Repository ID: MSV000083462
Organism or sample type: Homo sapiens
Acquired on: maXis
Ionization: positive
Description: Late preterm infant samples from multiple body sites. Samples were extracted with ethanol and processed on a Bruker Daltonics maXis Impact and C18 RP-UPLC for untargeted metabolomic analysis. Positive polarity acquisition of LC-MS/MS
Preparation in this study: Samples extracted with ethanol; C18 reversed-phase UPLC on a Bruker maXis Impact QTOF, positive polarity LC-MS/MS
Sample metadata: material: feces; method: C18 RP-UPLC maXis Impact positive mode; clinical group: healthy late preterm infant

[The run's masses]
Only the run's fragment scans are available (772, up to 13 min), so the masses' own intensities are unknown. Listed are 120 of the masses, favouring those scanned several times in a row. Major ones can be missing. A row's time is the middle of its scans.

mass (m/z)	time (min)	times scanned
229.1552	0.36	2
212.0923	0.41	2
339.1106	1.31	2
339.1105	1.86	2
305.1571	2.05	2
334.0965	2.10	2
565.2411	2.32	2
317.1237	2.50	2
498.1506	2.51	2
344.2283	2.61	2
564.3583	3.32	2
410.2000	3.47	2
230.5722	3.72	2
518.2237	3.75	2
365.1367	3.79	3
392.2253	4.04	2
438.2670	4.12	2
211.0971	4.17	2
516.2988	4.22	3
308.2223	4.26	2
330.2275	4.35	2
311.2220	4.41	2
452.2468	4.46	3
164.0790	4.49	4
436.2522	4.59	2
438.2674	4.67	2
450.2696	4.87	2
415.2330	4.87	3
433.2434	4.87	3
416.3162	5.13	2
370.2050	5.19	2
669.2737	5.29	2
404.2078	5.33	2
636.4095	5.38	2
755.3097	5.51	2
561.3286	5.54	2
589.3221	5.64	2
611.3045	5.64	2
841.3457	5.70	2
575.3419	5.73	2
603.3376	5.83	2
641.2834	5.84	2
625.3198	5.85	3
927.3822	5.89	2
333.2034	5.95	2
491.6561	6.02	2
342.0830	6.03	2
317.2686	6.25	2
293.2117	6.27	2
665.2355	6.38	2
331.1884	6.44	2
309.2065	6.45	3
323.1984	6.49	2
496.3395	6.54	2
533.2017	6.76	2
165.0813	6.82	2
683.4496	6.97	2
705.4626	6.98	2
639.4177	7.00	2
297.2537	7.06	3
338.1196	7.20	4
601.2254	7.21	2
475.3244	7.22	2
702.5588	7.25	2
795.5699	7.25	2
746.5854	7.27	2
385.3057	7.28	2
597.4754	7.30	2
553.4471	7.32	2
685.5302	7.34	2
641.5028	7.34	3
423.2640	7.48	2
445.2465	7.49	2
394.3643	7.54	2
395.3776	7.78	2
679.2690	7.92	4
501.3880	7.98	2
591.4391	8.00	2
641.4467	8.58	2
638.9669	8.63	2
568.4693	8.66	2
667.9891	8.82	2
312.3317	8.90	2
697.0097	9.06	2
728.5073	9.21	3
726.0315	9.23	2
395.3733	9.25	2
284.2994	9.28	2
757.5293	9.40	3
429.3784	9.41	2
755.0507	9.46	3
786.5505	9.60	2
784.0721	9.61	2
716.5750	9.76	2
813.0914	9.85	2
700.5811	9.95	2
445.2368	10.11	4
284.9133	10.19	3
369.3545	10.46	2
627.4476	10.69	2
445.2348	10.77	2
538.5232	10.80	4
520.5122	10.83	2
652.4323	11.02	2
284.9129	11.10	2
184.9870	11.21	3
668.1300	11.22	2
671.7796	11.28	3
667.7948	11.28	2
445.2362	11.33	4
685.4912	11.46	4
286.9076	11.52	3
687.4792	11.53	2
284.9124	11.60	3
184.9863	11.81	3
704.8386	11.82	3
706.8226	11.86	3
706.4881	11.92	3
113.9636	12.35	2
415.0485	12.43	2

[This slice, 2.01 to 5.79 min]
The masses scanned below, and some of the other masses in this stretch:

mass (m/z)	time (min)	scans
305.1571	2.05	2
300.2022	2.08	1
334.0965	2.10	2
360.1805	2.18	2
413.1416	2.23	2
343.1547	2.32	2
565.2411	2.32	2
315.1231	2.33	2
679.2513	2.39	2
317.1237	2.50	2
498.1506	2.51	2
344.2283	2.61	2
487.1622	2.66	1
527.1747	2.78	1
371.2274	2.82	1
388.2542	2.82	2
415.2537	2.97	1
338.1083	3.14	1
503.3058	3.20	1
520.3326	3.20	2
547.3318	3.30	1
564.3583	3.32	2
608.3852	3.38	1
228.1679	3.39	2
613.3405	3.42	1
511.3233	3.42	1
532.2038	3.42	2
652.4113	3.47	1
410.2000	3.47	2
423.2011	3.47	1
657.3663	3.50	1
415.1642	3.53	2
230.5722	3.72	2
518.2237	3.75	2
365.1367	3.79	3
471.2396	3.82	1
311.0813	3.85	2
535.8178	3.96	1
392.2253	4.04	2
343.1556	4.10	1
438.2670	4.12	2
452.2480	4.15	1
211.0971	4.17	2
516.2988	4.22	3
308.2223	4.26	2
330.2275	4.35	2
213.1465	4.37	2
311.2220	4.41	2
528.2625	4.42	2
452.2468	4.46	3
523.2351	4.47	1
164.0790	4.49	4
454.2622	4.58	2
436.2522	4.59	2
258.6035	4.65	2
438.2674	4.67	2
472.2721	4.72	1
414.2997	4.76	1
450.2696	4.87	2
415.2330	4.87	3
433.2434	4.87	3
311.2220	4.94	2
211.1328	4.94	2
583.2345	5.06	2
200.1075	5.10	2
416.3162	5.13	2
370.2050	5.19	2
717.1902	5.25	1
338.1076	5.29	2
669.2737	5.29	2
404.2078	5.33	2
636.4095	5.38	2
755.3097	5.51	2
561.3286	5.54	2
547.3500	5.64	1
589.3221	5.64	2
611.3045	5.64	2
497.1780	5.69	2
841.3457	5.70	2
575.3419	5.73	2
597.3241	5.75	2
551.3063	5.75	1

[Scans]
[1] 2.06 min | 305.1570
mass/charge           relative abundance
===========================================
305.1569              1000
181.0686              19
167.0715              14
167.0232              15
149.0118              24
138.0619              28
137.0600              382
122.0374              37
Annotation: [M+Na]+ of C12H26O7, probably Hexaethylene glycol, OCCOCCOCCOCCOCCOCCO. Another ion of the same compound would help confirm this. Confidence 0.80.
Assigned peaks: 305.1569 = C12H26NaO7+ (precursor) | 137.0600 = C8H9O2+

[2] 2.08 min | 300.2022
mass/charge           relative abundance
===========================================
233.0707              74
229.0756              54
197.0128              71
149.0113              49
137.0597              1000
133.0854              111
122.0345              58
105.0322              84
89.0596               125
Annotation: Comes out with scan 1, and together they fit one molecule, C12H26O7, as [M+Na]+ there and [M+NH4]+ here. [M+NH4]+ of C12H26O7, probably Hexaethylene glycol, OCCOCCOCCOCCOCCOCCO. Confidence 0.84. Class: Organooxygen compounds.
Possible structures for C12H26O7 [M+NH4]+ (probability): 0.84 Hexaethylene glycol, OCCOCCOCCOCCOCCOCCO | 0.16 other
Assigned peaks: 137.0597 = C8H9O2+ | 133.0854 = C6H13O3+ | 89.0596 = C4H9O2+

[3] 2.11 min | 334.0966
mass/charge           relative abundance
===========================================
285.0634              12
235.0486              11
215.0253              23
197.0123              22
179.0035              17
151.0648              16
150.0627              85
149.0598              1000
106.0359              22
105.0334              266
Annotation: No confident formula. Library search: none.

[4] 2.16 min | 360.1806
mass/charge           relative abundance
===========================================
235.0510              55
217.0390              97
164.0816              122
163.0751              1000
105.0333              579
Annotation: [M+NH4]+ of C20H22O5; best candidate, uncertain: Di(propylene glycol) dibenzoate, CC(COCC(C)OC(=O)c1ccccc1)OC(=O)c1ccccc1. Confidence 0.63. Class: Benzene and substituted derivatives.
Possible structures for C20H22O5 [M+NH4]+ (probability): 0.63 Di(propylene glycol) dibenzoate, CC(COCC(C)OC(=O)c1ccccc1)OC(=O)c1ccccc1 | 0.14 2-(2-benzoyloxypropoxy)propyl benzoate, CC(COC(=O)c1ccccc1)OCC(C)OC(=O)c1ccccc1 | 0.06 2-(1-benzoyloxypropan-2-yloxy)propyl benzoate, CC(COC(=O)c1ccccc1)OC(C)COC(=O)c1ccccc1 | 0.04 3-(3-benzoyloxypropoxy)propyl benzoate, O=C(OCCCOCCCOC(=O)c1ccccc1)c1ccccc1 | 0.13 other
Assigned peaks: 163.0751 = C10H11O2+ | 105.0333 = C7H5O+

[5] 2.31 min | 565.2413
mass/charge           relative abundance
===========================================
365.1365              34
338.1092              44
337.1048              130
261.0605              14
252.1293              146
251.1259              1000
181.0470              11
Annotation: Tentative composition C30H38NaO9+. Confidence 0.57.
Assigned peaks: 337.1048 = C18H18NaO5+ | 251.1259 = C12H20NaO4+

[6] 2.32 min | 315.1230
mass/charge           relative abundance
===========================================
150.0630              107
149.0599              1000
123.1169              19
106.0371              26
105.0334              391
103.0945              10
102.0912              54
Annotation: [M+H]+ of C18H18O5; best candidate, uncertain: Diethylene glycol dibenzoate, O=C(OCCOCCOC(=O)c1ccccc1)c1ccccc1. Confidence 0.56.
Possible structures for C18H18O5 [M+H]+ (probability): 0.56 Diethylene glycol dibenzoate, O=C(OCCOCCOC(=O)c1ccccc1)c1ccccc1 | 0.44 other
Assigned peaks: 149.0599 = C9H9O2+ | 105.0334 = C7H5O+

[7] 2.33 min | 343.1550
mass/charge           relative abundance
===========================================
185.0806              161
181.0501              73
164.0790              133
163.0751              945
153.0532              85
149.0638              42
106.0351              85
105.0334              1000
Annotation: [M+H]+ of C20H22O5; best candidate, uncertain: Di(propylene glycol) dibenzoate, CC(COCC(C)OC(=O)c1ccccc1)OC(=O)c1ccccc1. Confidence 0.60. Class: Benzene and substituted derivatives.
Possible structures for C20H22O5 [M+H]+ (probability): 0.60 Di(propylene glycol) dibenzoate, CC(COCC(C)OC(=O)c1ccccc1)OC(=O)c1ccccc1 | 0.11 2-(2-benzoyloxypropoxy)propyl benzoate, CC(COC(=O)c1ccccc1)OCC(C)OC(=O)c1ccccc1 | 0.10 3-(3-benzoyloxypropoxy)propyl benzoate, O=C(OCCCOCCCOC(=O)c1ccccc1)c1ccccc1 | 0.09 2-(1-benzoyloxypropan-2-yloxy)propyl benzoate, CC(COC(=O)c1ccccc1)OC(C)COC(=O)c1ccccc1 | 0.10 other
Assigned peaks: 185.0806 = C9H13O4+ | 181.0501 = C9H9O4+ | 163.0751 = C10H11O2+ | 105.0334 = C7H5O+

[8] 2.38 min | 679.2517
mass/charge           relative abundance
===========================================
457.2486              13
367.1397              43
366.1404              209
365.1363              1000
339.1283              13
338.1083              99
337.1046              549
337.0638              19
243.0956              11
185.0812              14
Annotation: Formula candidates: C38H40NaO10+, score 0.10. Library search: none.

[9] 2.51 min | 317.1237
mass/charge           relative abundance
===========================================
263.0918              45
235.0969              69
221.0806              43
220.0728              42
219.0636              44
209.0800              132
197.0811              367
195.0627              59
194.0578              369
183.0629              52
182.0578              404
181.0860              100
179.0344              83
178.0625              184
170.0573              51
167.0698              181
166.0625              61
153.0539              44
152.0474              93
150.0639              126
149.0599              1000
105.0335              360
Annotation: Likely formula C14H20O8 ([M+H]+, ion C14H21O8+). This scan alone may not settle the call. Confidence 0.78.
Assigned peaks: 263.0918 = C14H15O5+ (3 H2O lost) | 235.0969 = C13H15O4+ | 221.0806 = C12H13O4+ | 209.0800 = C11H13O4+ | 197.0811 = C10H13O4+ | 194.0578 = C10H10O4+• | 182.0578 = C9H10O4+• | 181.0860 = C10H13O3+ | 178.0625 = C10H10O3+• | 167.0698 = C9H11O3+ | 153.0539 = C8H9O3+ | 149.0599 = C9H9O2+ | 105.0335 = C7H5O+

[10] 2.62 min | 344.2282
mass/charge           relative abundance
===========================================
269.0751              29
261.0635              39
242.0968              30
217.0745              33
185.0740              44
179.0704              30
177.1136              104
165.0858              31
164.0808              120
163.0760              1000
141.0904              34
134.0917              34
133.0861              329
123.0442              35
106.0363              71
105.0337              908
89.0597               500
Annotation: [M+NH4]+ of C14H30O8, probably heptaethylene glycol, OCCOCCOCCOCCOCCOCCOCCO. Confidence 0.87.
Possible structures for C14H30O8 [M+NH4]+ (probability): 0.87 heptaethylene glycol, OCCOCCOCCOCCOCCOCCOCCO | 0.13 other
Assigned peaks: 163.0760 = C10H11O2+ | 133.0861 = C6H13O3+ | 105.0337 = C7H5O+ | 89.0597 = C4H9O2+

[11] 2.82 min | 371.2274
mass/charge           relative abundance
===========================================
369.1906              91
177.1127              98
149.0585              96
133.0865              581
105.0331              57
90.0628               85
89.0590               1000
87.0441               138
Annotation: C16H34O9, seen as [M+H]+; assigned to Octaethylene glycol, OCCOCCOCCOCCOCCOCCOCCOCCO. Confidence 0.90.
Possible structures for C16H34O9 [M+H]+ (probability): 0.90 Octaethylene glycol, OCCOCCOCCOCCOCCOCCOCCOCCO | 0.10 other
Assigned peaks: 177.1127 = C8H17O4+ | 133.0865 = C6H13O3+ | 105.0331 = C7H5O+ | 89.0590 = C4H9O2+ | 87.0441 = C4H7O2+

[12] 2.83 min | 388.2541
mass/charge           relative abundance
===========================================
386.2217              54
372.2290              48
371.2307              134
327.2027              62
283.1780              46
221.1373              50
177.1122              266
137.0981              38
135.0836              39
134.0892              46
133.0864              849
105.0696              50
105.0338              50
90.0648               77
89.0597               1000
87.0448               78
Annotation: Appears at about the same time as scan 11, and the two masses fit one molecule, C16H34O9, as [M+H]+ there and [M+NH4]+ here. [M+NH4]+ of C16H34O9, probably Octaethylene glycol, OCCOCCOCCOCCOCCOCCOCCOCCO. Confidence 0.89. Class: Organooxygen compounds.
Possible structures for C16H34O9 [M+NH4]+ (probability): 0.89 Octaethylene glycol, OCCOCCOCCOCCOCCOCCOCCOCCO | 0.11 other
Assigned peaks: 327.2027 = C14H31O8+ (C2H7NO lost) | 177.1122 = C8H17O4+ | 133.0864 = C6H13O3+ | 105.0696 = C8H9+ | 105.0338 = C7H5O+ | 89.0597 = C4H9O2+ | 87.0448 = C4H7O2+

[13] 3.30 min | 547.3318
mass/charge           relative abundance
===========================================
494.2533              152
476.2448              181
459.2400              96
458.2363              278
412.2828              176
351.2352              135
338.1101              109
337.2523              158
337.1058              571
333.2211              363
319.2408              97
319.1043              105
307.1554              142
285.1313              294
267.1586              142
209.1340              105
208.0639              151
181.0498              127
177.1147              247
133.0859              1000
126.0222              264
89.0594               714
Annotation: [M+H]+ of C24H50O13, probably dodecaethylene glycol, OCCOCCOCCOCCOCCOCCOCCOCCOCCOCCOCCOCCO. Confidence 0.81.
Possible structures for C24H50O13 [M+H]+ (probability): 0.81 dodecaethylene glycol, OCCOCCOCCOCCOCCOCCOCCOCCOCCOCCOCCOCCO | 0.07 OCCOCCOCCOCCOCCOCCCCOCCOCCOCCOCCOCCOO | 0.12 other
Assigned peaks: 412.2828 = C23H40O6+• | 267.1586 = C15H23O4+ | 209.1340 = C16H17+ | 181.0498 = C9H9O4+ | 133.0859 = C6H13O3+ | 89.0594 = C4H9O2+

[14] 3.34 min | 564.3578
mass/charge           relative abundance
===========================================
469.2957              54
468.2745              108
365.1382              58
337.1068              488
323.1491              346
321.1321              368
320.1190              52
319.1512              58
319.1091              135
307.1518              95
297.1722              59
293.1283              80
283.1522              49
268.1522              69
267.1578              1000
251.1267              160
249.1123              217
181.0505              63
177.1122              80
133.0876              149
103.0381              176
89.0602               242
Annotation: Comes out with scan 13, and the two masses fit one molecule, C24H50O13, as [M+H]+ there and [M+NH4]+ here. [M+NH4]+ of C24H50O13; probably dodecaethylene glycol, OCCOCCOCCOCCOCCOCCOCCOCCOCCOCCOCCOCCO or a near isomer. This scan alone may not settle the call. Confidence 0.71.
Possible structures for C24H50O13 [M+NH4]+ (probability): 0.39 dodecaethylene glycol, OCCOCCOCCOCCOCCOCCOCCOCCOCCOCCOCCOCCO | 0.61 other
Assigned peaks: 320.1190 = C9H22NO11+ | 267.1578 = C15H23O4+ | 251.1267 = C14H19O4+ | 249.1123 = C14H17O4+ | 181.0505 = C9H9O4+ | 177.1122 = C8H17O4+ | 103.0381 = C4H7O3+ | 89.0602 = C4H9O2+

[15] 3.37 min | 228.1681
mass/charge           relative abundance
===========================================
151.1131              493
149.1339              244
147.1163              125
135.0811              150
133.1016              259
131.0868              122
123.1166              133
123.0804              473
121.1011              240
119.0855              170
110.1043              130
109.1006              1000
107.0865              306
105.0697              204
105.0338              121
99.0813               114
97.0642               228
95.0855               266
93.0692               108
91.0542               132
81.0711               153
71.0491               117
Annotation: Likely formula C13H22O3 ([M+H]+, ion C13H23O3+). What was isolated is the M+1 isotope of that ion. Confidence 0.74.

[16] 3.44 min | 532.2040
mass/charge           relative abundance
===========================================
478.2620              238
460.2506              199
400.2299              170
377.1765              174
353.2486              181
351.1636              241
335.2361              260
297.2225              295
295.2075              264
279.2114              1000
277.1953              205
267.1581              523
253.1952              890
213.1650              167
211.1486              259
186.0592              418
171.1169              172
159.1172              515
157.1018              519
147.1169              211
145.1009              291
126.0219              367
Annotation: By mass alone: 171.1169 C13H15+, 159.1172 C12H15+, 157.1018 C12H13+, 147.1169 C11H15+, 145.1009 C11H13+. No confident formula. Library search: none.

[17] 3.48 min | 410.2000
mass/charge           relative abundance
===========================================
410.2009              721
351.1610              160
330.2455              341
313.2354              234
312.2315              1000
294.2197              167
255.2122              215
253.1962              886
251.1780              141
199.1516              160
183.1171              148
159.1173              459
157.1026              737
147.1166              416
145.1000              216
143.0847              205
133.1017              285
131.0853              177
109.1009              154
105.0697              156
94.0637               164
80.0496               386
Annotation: By mass alone: 159.1173 C12H15+, 147.1166 C11H15+, 133.1017 C10H13+, 131.0853 C10H11+, 109.1009 C8H13+, 105.0697 C8H9+, 80.0496 C5H6N+. No confident formula. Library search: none.

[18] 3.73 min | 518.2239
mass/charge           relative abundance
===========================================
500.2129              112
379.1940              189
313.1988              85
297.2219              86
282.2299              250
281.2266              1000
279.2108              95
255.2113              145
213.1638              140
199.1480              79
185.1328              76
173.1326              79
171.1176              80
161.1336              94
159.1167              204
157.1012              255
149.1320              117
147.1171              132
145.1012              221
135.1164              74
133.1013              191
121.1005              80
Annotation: Tentative composition C24H40NO7S2+. Confidence 0.50.
Assigned peaks: 500.2129 = C24H38NO6S2+ (H2O lost) | 379.1940 = C21H31O4S+ | 313.1988 = C21H29S+ | 297.2219 = C21H29O+ | 281.2266 = C21H29+ | 279.2108 = C21H27+ | 255.2113 = C19H27+ | 213.1638 = C16H21+ | 199.1480 = C15H19+ | 185.1328 = C14H17+ | 173.1326 = C13H17+ | 171.1176 = C13H15+ | 161.1336 = C12H17+ | 159.1167 = C12H15+ | 157.1012 = C12H13+ | 149.1320 = C11H17+ | 147.1171 = C11H15+ | 145.1012 = C11H13+ | 135.1164 = C10H15+ | 133.1013 = C10H13+ | 121.1005 = C9H13+

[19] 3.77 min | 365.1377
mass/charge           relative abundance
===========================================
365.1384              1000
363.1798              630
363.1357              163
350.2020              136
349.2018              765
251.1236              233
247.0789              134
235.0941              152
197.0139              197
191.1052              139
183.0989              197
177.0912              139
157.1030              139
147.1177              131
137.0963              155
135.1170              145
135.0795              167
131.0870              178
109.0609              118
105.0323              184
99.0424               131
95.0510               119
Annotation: Tentative composition C20H22NaO5+. This scan alone may not settle the call.

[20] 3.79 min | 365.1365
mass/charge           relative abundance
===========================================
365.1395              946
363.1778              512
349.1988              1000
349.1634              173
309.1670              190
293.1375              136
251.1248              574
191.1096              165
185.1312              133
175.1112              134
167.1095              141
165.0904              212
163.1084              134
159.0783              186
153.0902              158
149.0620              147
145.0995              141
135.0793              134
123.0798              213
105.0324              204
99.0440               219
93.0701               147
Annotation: Tentative composition C20H22NaO5+. Another ion of the same compound would help confirm this.

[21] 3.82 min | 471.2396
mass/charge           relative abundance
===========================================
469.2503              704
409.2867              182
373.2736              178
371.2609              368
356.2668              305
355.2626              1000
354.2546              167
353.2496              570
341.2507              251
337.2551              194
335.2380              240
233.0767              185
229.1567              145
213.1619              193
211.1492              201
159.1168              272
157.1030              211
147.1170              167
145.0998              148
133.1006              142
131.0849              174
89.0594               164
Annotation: By mass alone: 159.1168 C12H15+, 147.1170 C11H15+, 133.1006 C10H13+, 131.0849 C10H11+, 89.0594 C4H9O2+. Possible markers: 89.0594 (polyethylene glycol unit). No confident formula. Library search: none.

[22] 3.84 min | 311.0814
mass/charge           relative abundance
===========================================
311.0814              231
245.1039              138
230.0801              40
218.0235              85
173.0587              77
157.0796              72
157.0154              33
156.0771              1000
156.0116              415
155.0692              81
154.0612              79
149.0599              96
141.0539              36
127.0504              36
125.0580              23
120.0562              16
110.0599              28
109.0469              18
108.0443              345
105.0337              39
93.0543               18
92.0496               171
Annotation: [M+H]+ of C12H14N4O4S, probably Sulfadimethoxine, COc1cc(NS(=O)(=O)c2ccc(N)cc2)nc(OC)n1. Confidence 0.79. Class: Benzene and substituted derivatives.
Possible structures for C12H14N4O4S [M+H]+ (probability): 0.79 Sulfadimethoxine, COc1cc(NS(=O)(=O)c2ccc(N)cc2)nc(OC)n1 | 0.09 sulphamoprine, COc1cc(OC)nc(NS(=O)(=O)c2ccc(N)cc2)n1 | 0.05 Sulfadoxine, COc1ncnc(NS(=O)(=O)c2ccc(N)cc2)c1OC | 0.07 other
Assigned peaks: 311.0814 = C12H15N4O4S+ (precursor) | 245.1039 = C12H13N4O2+ (H2O2S lost) | 218.0235 = C6H8N3O4S+ (C6H7N lost) | 156.0771 = C6H10N3O2+ | 156.0116 = C6H6NO2S+ | 154.0612 = C6H8N3O2+ | 149.0599 = C9H9O2+ | 108.0443 = C6H6NO+ | 92.0496 = C6H6N+

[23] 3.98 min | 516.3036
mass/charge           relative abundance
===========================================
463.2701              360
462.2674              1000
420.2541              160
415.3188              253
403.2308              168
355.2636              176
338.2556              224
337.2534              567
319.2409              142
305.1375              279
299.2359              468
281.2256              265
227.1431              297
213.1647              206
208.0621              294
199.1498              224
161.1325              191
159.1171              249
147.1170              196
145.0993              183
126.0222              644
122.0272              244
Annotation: By mass alone: 161.1325 C12H17+, 159.1171 C12H15+, 147.1170 C11H15+. No confident formula. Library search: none.

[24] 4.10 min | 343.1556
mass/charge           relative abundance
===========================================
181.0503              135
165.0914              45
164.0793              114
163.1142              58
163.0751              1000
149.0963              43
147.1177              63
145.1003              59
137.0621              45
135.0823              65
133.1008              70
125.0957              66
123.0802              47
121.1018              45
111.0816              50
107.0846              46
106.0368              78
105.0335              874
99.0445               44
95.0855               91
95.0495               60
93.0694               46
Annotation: [M+H]+ of C20H22O5; a weak lead is Di(propylene glycol) dibenzoate, CC(COCC(C)OC(=O)c1ccccc1)OC(=O)c1ccccc1 or something close to it. Confidence 0.61.
Possible structures for C20H22O5 [M+H]+ (probability): 0.47 Di(propylene glycol) dibenzoate, CC(COCC(C)OC(=O)c1ccccc1)OC(=O)c1ccccc1 | 0.09 3-(3-benzoyloxypropoxy)propyl benzoate, O=C(OCCCOCCCOC(=O)c1ccccc1)c1ccccc1 | 0.03 2-(2-benzoyloxypropoxy)propyl benzoate, CC(COC(=O)c1ccccc1)OCC(C)OC(=O)c1ccccc1 | 0.41 other
Assigned peaks: 181.0503 = C9H9O4+ | 165.0914 = C10H13O2+ | 163.0751 = C10H11O2+ | 149.0963 = C10H13O+ | 147.1177 = C11H15+ | 133.1008 = C10H13+ | 125.0957 = C8H13O+ | 123.0802 = C8H11O+ | 121.1018 = C9H13+ | 111.0816 = C7H11O+ | 107.0846 = C8H11+ | 105.0335 = C7H5O+ | 99.0445 = C5H7O2+ | 95.0855 = C7H11+ | 95.0495 = C6H7O+ | 93.0694 = C7H9+

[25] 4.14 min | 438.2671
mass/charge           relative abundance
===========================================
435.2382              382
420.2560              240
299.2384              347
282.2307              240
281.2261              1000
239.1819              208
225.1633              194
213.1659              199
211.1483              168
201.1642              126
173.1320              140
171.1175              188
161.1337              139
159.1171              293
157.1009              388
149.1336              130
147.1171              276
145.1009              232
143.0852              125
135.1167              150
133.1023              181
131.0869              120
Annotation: Likely formula C24H39NO4S ([M+H]+, ion C24H40NO4S+). Confidence 0.84.
Assigned peaks: 420.2560 = C24H38NO3S+ (H2O lost) | 299.2384 = C21H31O+ | 281.2261 = C21H29+ | 239.1819 = C15H27S+ | 225.1633 = C17H21+ | 211.1483 = C16H19+ | 201.1642 = C15H21+ | 173.1320 = C13H17+ | 171.1175 = C13H15+ | 161.1337 = C12H17+ | 159.1171 = C12H15+ | 157.1009 = C12H13+ | 149.1336 = C11H17+ | 147.1171 = C11H15+ | 145.1009 = C11H13+ | 143.0852 = C11H11+ | 135.1167 = C10H15+ | 133.1023 = C10H13+

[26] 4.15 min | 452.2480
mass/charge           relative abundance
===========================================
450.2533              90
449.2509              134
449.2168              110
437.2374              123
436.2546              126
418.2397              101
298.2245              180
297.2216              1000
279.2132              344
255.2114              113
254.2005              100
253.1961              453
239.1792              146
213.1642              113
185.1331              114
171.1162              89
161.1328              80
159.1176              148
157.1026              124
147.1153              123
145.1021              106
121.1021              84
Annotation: By mass alone: 161.1328 C12H17+, 159.1176 C12H15+, 145.1021 C11H13+, 121.1021 C9H13+. No confident formula. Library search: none.

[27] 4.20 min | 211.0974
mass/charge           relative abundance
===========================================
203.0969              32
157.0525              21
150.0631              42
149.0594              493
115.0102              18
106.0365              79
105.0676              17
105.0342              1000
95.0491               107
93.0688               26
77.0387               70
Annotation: [M+H]+ of C11H14O4, probably 2-(2-Hydroxyethoxy)ethyl benzoate, O=C(OCCOCCO)c1ccccc1. Confidence 0.75. Class: Benzene and substituted derivatives.
Possible structures for C11H14O4 [M+H]+ (probability): 0.75 2-(2-Hydroxyethoxy)ethyl benzoate, O=C(OCCOCCO)c1ccccc1 | 0.25 other
Assigned peaks: 149.0594 = C9H9O2+ (C2H6O2 lost) | 105.0342 = C7H5O+ benzoyl | 95.0491 = C6H7O+ | 77.0387 = C6H5+ phenyl

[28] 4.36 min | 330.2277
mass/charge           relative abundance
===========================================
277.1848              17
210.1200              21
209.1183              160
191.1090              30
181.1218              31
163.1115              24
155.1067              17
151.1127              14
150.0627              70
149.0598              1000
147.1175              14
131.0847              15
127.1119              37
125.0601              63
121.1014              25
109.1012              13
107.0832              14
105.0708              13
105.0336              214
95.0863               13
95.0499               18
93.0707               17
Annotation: Likely formula C17H28O5 ([M+NH4]+, ion C17H32NO5+). This scan alone may not settle the call. Confidence 0.76.
Assigned peaks: 149.0598 = C9H9O2+ | 125.0601 = C7H9O2+ | 105.0336 = C7H5O+

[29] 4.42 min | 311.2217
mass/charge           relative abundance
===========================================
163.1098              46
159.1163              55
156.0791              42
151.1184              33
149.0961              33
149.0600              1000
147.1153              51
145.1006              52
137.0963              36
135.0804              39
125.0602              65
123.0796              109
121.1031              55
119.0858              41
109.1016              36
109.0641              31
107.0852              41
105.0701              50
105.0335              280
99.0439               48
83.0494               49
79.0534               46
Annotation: Ion formula C18H31O4+; adduct and structure open. This scan alone may not settle the call. Confidence 0.97.
Assigned peaks: 159.1163 = C12H15+ | 149.0600 = C9H9O2+ | 145.1006 = C11H13+ | 125.0602 = C7H9O2+ | 123.0796 = C8H11O+ | 119.0858 = C9H11+ | 107.0852 = C8H11+ | 105.0701 = C8H9+ | 105.0335 = C7H5O+ | 99.0439 = C5H7O2+ | 83.0494 = C5H7O+ | 79.0534 = C6H7+

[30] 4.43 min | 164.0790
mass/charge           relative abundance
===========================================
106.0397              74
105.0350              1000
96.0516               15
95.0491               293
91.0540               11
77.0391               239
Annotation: Ion formula C10H11O2+; adduct and structure open. What was isolated is the M+1 isotope of that ion.

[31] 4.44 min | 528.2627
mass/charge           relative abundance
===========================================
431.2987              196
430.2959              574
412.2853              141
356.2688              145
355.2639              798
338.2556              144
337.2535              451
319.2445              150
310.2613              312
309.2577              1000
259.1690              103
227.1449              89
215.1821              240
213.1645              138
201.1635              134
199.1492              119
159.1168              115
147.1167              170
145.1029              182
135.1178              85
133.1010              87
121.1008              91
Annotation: Likely formula C26H41NO8S ([M+H]+, ion C26H42NO8S+). Confidence 0.80.
Possible structures for C26H41NO8S [M+H]+ (probability): 0.12 CC(CCC(=O)NCC(=O)O)C1CCC2C3CCC4CC(OS(=O)(=O)O)CCC4(C)C3CC(=O)C12C (in silico) | 0.88 other
Assigned peaks: 430.2959 = C26H40NO4+ (H2O4S lost) | 355.2639 = C24H35O2+ | 337.2535 = C24H33O+ | 319.2445 = C21H35S+ | 309.2577 = C23H33+ | 259.1690 = C17H23O2+ | 215.1821 = C13H27S+ | 213.1645 = C16H21+ | 201.1635 = C15H21+ | 199.1492 = C15H19+ | 159.1168 = C12H15+ | 147.1167 = C11H15+ | 135.1178 = C10H15+ | 133.1010 = C10H13+ | 121.1008 = C9H13+

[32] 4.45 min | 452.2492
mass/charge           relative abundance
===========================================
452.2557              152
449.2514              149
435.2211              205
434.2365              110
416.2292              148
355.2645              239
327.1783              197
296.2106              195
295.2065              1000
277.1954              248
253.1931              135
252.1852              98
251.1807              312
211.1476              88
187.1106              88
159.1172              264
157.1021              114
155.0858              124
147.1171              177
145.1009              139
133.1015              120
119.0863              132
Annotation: Likely formula C24H37NO5S ([M+H]+, ion C24H38NO5S+). Confidence 0.73. Class: Steroids and steroid derivatives.
Assigned peaks: 435.2211 = C24H35O5S+ (NH3 lost) | 434.2365 = C24H36NO4S+ (H2O lost) | 355.2645 = C24H35O2+ (H3NO3S lost) | 327.1783 = C21H27OS+ | 295.2065 = C21H27O+ | 277.1954 = C21H25+ | 251.1807 = C19H23+ | 211.1476 = C16H19+ | 159.1172 = C12H15+ | 157.1021 = C12H13+ | 155.0858 = C12H11+ | 147.1171 = C11H15+ | 145.1009 = C11H13+ | 133.1015 = C10H13+ | 119.0863 = C9H11+

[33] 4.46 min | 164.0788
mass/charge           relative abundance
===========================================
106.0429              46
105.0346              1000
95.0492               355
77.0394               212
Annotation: Ion formula C10H11O2+; adduct and structure open. What was isolated is the M+1 isotope of that ion. Confidence 0.97.

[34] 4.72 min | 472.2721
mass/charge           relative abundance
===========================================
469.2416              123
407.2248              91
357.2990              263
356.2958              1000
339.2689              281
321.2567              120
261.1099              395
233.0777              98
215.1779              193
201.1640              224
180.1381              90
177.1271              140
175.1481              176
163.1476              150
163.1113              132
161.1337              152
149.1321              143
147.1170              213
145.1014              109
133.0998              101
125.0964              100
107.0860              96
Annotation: Ion formula C24H42NO6S+; adduct and structure open.

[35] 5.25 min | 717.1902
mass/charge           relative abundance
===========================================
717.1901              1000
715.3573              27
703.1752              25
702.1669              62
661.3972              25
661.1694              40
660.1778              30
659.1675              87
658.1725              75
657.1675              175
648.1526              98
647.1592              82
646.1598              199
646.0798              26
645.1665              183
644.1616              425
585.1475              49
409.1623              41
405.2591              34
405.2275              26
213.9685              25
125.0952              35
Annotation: Mass differences fit C2H4O2 to 657.1675, C5H8O4 to 585.1475. No confident formula. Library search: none.

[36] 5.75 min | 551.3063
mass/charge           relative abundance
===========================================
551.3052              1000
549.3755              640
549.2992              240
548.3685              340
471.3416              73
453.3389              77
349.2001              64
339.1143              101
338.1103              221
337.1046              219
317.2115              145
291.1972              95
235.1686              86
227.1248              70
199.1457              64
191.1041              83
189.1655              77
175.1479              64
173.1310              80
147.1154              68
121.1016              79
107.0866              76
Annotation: Tentative composition C30H47O7S+. This scan alone may not settle the call. Much of the strong signal is not assigned to this ion.

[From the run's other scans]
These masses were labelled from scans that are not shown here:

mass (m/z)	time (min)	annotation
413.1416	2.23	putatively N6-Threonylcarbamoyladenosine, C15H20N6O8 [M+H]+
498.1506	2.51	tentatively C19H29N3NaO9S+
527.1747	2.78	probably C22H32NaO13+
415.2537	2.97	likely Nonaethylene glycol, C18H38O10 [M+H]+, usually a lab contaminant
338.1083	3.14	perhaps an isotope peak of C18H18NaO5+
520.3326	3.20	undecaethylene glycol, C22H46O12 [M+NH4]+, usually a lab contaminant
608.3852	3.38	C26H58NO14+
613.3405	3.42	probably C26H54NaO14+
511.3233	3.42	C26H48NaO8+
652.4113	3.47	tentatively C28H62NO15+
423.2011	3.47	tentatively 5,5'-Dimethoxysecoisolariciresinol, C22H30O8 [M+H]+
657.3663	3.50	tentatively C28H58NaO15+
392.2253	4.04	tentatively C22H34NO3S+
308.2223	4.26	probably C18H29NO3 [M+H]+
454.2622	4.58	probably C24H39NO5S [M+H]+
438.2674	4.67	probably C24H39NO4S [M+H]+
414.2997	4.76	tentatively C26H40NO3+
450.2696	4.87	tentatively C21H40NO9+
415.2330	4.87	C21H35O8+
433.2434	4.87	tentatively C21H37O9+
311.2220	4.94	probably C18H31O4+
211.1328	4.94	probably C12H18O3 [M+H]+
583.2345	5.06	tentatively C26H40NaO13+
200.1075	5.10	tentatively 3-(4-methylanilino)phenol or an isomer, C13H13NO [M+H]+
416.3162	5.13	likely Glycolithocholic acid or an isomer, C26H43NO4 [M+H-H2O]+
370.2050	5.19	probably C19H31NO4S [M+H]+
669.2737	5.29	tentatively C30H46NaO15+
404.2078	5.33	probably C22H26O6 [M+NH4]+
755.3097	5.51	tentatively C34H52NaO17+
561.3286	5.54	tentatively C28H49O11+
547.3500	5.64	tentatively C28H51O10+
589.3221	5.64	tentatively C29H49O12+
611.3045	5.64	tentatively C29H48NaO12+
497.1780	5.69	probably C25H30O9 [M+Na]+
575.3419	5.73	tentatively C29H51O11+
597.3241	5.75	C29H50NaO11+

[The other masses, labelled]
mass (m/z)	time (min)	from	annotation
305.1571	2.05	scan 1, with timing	probably [M+Na]+ of the molecule that gives 300.2022 (likely Hexaethylene glycol), usually a lab contaminant
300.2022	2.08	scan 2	likely Hexaethylene glycol, C12H26O7 [M+NH4]+, usually a lab contaminant
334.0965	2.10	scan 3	not assigned
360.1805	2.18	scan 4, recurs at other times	tentatively Di(propylene glycol) dibenzoate, C20H22O5 [M+NH4]+, usually a lab contaminant (perhaps background, or a peak's tail)
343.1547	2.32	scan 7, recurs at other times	tentatively Di(propylene glycol) dibenzoate, C20H22O5 [M+H]+, usually a lab contaminant (perhaps background, or a peak's tail)
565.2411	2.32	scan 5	tentatively C30H38NaO9+
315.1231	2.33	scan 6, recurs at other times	tentatively Diethylene glycol dibenzoate, C18H18O5 [M+H]+, usually a lab contaminant (perhaps background, or a peak's tail)
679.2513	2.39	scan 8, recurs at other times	not assigned (perhaps background, or a peak's tail)
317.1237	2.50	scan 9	probably C14H20O8 [M+H]+
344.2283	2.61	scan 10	likely heptaethylene glycol, C14H30O8 [M+NH4]+, usually a lab contaminant
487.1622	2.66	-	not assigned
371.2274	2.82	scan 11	Octaethylene glycol, C16H34O9 [M+H]+, usually a lab contaminant
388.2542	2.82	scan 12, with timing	probably [M+NH4]+ of the molecule that gives 371.2274 (Octaethylene glycol), usually a lab contaminant
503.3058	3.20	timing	probably [M+H]+ of the molecule that gives 520.3326 (undecaethylene glycol), usually a lab contaminant
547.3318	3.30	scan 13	likely dodecaethylene glycol, C24H50O13 [M+H]+, usually a lab contaminant
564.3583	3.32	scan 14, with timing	probably [M+NH4]+ of the molecule that gives 547.3318 (likely dodecaethylene glycol), usually a lab contaminant
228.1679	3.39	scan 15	perhaps an isotope peak of C13H23O3+
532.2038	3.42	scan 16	not assigned
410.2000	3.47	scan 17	not assigned
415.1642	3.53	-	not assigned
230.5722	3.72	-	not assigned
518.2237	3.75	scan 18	tentatively C24H40NO7S2+
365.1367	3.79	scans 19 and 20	tentatively C20H22NaO5+
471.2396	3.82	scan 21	not assigned
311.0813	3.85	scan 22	likely Sulfadimethoxine, C12H14N4O4S [M+H]+, often an added standard
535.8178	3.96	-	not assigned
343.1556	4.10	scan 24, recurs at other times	tentatively Di(propylene glycol) dibenzoate or an isomer, C20H22O5 [M+H]+, usually a lab contaminant (perhaps background, or a peak's tail)
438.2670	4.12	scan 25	probably C24H39NO4S [M+H]+
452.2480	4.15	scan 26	not assigned
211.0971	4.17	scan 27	likely 2-(2-Hydroxyethoxy)ethyl benzoate, C11H14O4 [M+H]+, usually a lab contaminant
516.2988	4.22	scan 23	not assigned
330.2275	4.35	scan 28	probably C17H28O5 [M+NH4]+
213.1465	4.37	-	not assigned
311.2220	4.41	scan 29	probably C18H31O4+
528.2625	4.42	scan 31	probably C26H41NO8S [M+H]+
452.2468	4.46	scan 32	probably C24H37NO5S [M+H]+
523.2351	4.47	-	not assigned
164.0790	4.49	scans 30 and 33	perhaps an isotope peak of C10H11O2+
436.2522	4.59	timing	probably [M+H-H2O]+ of the molecule that gives 454.2622 (C24H39NO5S)
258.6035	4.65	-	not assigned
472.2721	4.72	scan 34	probably C24H42NO6S+
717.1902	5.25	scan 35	not assigned
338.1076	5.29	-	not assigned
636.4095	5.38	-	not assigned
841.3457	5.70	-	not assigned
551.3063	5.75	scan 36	tentatively C30H47O7S+ (the spectrum may be mixed)

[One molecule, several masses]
- At 2.08 min, 2 masses probably come from one molecule, likely Hexaethylene glycol (C12H26O7), usually a lab contaminant: 300.2022 [M+NH4]+ and 305.1571 [M+Na]+.
- At 2.82 min, 2 masses probably come from one molecule, Octaethylene glycol (C16H34O9), usually a lab contaminant: 371.2274 [M+H]+ and 388.2542 [M+NH4]+.
- At 3.20 min, 2 masses probably come from one molecule, undecaethylene glycol (C22H46O12), usually a lab contaminant: 520.3326 [M+NH4]+ and 503.3058 [M+H]+.
- At 3.30 min, 2 masses probably come from one molecule, likely dodecaethylene glycol (C24H50O13), usually a lab contaminant: 547.3318 [M+H]+ and 564.3583 [M+NH4]+.
- At 4.58 min, 2 masses probably come from one molecule, C24H39NO5S: 454.2622 [M+H]+ and 436.2522 [M+H-H2O]+.